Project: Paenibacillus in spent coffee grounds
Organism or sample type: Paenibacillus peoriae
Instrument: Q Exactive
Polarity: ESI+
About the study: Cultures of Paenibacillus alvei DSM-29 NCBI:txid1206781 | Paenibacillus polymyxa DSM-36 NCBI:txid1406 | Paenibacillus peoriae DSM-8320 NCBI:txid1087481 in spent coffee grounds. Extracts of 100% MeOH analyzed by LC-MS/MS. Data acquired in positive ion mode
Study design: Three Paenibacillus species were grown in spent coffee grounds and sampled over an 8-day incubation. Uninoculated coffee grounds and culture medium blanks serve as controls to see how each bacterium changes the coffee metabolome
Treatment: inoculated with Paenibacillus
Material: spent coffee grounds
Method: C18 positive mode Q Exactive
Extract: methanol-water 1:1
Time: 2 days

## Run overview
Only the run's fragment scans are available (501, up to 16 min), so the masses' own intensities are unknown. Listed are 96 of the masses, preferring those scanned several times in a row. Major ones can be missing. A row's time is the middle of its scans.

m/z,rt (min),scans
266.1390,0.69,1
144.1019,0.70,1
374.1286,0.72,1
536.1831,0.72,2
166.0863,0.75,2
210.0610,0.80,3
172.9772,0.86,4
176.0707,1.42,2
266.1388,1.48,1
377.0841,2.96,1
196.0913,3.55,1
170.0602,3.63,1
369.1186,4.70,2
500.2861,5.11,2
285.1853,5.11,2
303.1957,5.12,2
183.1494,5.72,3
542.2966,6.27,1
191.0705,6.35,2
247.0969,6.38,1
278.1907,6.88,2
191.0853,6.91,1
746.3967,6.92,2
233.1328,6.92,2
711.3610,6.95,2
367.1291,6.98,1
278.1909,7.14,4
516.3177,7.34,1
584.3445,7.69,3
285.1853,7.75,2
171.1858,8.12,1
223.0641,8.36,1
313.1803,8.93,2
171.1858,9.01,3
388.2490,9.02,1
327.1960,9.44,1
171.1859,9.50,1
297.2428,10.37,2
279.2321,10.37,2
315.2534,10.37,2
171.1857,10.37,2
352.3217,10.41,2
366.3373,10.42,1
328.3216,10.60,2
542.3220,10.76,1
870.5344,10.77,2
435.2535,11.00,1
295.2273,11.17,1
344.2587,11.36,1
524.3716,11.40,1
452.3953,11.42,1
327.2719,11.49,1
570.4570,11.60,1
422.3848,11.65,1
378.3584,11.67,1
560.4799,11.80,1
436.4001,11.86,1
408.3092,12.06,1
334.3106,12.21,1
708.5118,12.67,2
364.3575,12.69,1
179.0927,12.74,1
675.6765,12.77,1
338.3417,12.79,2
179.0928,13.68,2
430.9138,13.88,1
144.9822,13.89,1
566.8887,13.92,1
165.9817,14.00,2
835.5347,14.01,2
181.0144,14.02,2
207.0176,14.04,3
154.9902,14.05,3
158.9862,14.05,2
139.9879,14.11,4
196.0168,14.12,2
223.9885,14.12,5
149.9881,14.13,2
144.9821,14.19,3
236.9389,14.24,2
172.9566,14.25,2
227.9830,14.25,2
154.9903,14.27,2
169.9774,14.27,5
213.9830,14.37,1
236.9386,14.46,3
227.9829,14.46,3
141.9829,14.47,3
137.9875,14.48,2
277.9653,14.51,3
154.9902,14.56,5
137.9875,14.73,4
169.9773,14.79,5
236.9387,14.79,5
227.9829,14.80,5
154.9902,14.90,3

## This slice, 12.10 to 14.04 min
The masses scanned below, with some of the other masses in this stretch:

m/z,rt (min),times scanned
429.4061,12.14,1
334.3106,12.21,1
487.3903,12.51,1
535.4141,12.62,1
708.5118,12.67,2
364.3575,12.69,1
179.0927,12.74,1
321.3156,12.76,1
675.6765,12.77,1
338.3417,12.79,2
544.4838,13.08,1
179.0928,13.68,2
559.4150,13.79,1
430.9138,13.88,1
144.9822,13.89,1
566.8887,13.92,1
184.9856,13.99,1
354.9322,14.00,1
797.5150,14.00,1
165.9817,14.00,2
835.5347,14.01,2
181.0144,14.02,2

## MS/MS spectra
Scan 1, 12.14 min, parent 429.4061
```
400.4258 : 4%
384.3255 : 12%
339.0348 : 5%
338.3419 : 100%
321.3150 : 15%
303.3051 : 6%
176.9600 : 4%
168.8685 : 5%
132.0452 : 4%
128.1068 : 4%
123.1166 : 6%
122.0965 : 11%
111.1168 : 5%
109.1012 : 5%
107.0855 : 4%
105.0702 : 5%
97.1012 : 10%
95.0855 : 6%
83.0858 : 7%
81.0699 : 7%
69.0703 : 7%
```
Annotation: The ion is C25H53N2O3+. (p = 0.97).
Peak formulas, by exact mass:
  69.0703 C5H9+
  81.0699 C6H9+
  83.0858 C6H11+
  95.0855 C7H11+
  97.1012 C7H13+
  105.0702 C8H9+
  107.0855 C8H11+
  109.1012 C8H13+
  111.1168 C8H15+
  122.0965 C8H12N+
  123.1166 C9H15+
  128.1068 C7H14NO+
  303.3051 C22H39+
  321.3150 C22H41O+
  338.3419 C22H44NO+ loss of C3H9NO2

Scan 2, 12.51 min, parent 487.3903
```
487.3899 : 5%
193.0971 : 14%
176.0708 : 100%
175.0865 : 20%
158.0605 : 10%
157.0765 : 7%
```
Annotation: Best ion formula, uncertain: C30H51N2O3+. (p = 0.60).
Peak formulas, by exact mass:
  157.0765 C10H9N2+
  158.0605 C10H8NO+
  175.0865 C10H11N2O+
  176.0708 C10H10NO2+
  193.0971 C10H13N2O2+
  487.3899 C30H51N2O3+ precursor

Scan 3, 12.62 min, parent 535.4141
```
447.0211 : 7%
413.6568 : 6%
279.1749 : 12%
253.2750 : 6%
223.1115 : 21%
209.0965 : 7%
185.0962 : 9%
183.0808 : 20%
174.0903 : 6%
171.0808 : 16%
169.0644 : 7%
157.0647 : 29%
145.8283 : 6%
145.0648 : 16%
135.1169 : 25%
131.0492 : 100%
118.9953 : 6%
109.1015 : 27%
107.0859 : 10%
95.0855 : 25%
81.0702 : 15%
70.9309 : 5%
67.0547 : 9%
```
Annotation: Candidate ion formulas, none certain: C36H55O3+, score 0.48.

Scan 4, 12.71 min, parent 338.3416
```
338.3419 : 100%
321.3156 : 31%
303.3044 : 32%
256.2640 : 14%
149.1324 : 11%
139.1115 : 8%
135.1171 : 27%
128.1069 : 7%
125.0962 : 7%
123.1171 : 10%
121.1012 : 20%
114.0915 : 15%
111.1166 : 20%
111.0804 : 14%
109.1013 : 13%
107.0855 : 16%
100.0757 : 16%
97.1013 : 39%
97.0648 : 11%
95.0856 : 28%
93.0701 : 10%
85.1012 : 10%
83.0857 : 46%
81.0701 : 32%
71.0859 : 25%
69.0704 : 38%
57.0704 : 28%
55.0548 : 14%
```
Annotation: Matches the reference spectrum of FA 22:1 amide: C22H43NO, ion [M+H]+.
Peak formulas, by exact mass:
  55.0548 C4H7+
  57.0704 C4H9+
  69.0704 C5H9+
  71.0859 C5H11+
  81.0701 C6H9+
  83.0857 C6H11+
  85.1012 C6H13+
  93.0701 C7H9+
  95.0856 C7H11+
  97.0648 C6H9O+
  97.1013 C7H13+
  100.0757 C5H10NO+
  107.0855 C8H11+
  109.1013 C8H13+
  111.0804 C7H11O+
  111.1166 C8H15+
  114.0915 C6H12NO+
  121.1012 C9H13+
  123.1171 C9H15+
  125.0962 C8H13O+
  128.1069 C7H14NO+
  135.1171 C10H15+
  139.1115 C9H15O+
  149.1324 C11H17+
  303.3044 C22H39+ loss of H2O + NH3
  321.3156 C22H41O+ loss of NH3
  338.3419 C22H44NO+ precursor

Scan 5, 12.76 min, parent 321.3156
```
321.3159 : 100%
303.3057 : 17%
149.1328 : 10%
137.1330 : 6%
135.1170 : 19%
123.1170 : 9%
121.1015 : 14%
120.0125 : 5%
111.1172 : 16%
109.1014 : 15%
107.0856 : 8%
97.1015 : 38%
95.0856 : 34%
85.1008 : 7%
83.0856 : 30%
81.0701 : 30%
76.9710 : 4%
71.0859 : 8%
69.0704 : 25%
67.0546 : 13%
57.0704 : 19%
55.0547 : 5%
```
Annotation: Comes out with scan 4, and the two masses fit one molecule, C22H43NO, as [M+H]+ there and [M+H-NH3]+ here. The ion is then C22H41O+.
Peak formulas, by exact mass:
  55.0547 C4H7+
  57.0704 C4H9+
  67.0546 C5H7+
  69.0704 C5H9+
  71.0859 C5H11+
  81.0701 C6H9+
  83.0856 C6H11+
  85.1008 C6H13+
  95.0856 C7H11+
  97.1015 C7H13+
  107.0856 C8H11+
  109.1014 C8H13+
  111.1172 C8H15+
  121.1015 C9H13+
  123.1170 C9H15+
  135.1170 C10H15+
  137.1330 C10H17+
  149.1328 C11H17+
  303.3057 C22H39+ loss of H2O
  321.3159 C22H41O+ precursor

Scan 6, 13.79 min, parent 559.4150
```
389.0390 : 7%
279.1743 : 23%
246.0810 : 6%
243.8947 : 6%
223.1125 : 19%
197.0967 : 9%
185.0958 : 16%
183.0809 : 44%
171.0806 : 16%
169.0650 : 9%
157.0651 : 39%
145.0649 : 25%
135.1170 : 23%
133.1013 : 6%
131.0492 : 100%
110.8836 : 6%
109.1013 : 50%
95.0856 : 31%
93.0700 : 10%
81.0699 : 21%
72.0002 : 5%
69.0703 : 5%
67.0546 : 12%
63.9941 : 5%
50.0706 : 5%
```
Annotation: Candidate ion formulas, none certain: C38H55O3+, score 0.80. If C38H55O3+: assigned product ions: 279.1743 C20H23O+, 223.1125 C16H15O+, 197.0967 C14H13O+, 185.0958 C13H13O+, 183.0809 C13H11O+, 171.0806 C12H11O+, 169.0650 C12H9O+, 157.0651 C11H9O+, 145.0649 C10H9O+, 135.1170 C10H15+, 133.1013 C10H13+, 131.0492 C9H7O+, 109.1013 C8H13+, 95.0856 C7H11+, 93.0700 C7H9+, 81.0699 C6H9+, 69.0703 C5H9+, 67.0546 C5H7+.

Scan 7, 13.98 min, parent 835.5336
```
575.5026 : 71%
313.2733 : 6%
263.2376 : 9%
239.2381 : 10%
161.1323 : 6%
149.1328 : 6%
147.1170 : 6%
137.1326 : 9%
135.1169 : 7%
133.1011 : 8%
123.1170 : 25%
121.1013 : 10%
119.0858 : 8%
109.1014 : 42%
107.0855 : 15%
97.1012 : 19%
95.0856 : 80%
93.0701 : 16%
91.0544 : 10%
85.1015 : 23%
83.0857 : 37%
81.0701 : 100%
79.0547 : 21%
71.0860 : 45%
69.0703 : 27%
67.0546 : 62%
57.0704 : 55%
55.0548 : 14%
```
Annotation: Lipid PI 34:2 (C43H79O13P, [M+H]+); chains and positions are not fixed. (p = 0.93).
Peak formulas, by exact mass:
  55.0548 C4H7+
  57.0704 C4H9+
  67.0546 C5H7+
  69.0703 C5H9+
  71.0860 C5H11+
  79.0547 C6H7+
  81.0701 C6H9+
  83.0857 C6H11+
  85.1015 C6H13+
  91.0544 C7H7+
  93.0701 C7H9+
  95.0856 C7H11+
  97.1012 C7H13+
  107.0855 C8H11+
  109.1014 C8H13+
  119.0858 C9H11+
  121.1013 C9H13+
  123.1170 C9H15+
  133.1011 C10H13+
  135.1169 C10H15+
  137.1326 C10H17+
  147.1170 C11H15+
  149.1328 C11H17+
  161.1323 C12H17+
  239.2381 C16H31O+
  263.2376 C18H31O+
  313.2733 C19H37O3+
  575.5026 C37H67O4+

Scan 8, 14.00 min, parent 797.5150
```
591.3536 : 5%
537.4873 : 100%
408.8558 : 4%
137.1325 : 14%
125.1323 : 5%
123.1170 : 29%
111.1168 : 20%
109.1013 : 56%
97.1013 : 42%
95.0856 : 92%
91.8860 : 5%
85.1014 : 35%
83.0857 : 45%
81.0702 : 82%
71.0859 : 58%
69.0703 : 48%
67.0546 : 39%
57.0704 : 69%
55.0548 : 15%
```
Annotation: Lipid PI 31:0 (C40H77O13P, [M+H]+); chains and positions are not fixed. (p = 0.97).
Peak formulas, by exact mass:
  55.0548 C4H7+
  57.0704 C4H9+
  67.0546 C5H7+
  69.0703 C5H9+
  71.0859 C5H11+
  81.0702 C6H9+
  83.0857 C6H11+
  85.1014 C6H13+
  95.0856 C7H11+
  97.1013 C7H13+
  109.1013 C8H13+
  111.1168 C8H15+
  123.1170 C9H15+
  125.1323 C9H17+
  137.1325 C10H17+
  537.4873 C34H65O4+

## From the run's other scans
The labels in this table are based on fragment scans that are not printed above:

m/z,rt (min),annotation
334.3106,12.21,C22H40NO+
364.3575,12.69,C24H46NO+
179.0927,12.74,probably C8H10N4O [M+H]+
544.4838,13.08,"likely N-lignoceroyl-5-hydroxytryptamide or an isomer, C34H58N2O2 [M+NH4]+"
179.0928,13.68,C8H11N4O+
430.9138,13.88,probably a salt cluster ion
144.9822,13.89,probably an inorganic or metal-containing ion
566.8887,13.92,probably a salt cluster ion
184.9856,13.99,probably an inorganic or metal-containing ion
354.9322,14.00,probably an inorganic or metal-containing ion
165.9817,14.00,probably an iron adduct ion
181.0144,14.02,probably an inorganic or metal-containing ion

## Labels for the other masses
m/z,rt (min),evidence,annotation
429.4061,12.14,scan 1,C25H53N2O3+
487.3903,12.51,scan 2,tentatively C30H51N2O3+
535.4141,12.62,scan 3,unassigned
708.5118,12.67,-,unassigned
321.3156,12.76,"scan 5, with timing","probably [M+H-NH3]+ of the molecule that gives 338.3417 (putatively FA 22:1 amide), usually a lab contaminant"
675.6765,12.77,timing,"probably [2M+H]+ of the molecule that gives 338.3417 (putatively FA 22:1 amide), usually a lab contaminant"
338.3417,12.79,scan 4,"putatively FA 22:1 amide, C22H43NO [M+H]+, usually a lab contaminant"
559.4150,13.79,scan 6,unassigned
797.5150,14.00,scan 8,"PI 31:0, C40H77O13P [M+H]+"
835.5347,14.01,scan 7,"PI 34:2, C43H79O13P [M+H]+"

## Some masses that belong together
- At 12.79 min, 3 masses probably come from one molecule, putatively FA 22:1 amide (C22H43NO), usually a lab contaminant: 338.3417 [M+H]+, 675.6765 [2M+H]+ and 321.3156 [M+H-NH3]+.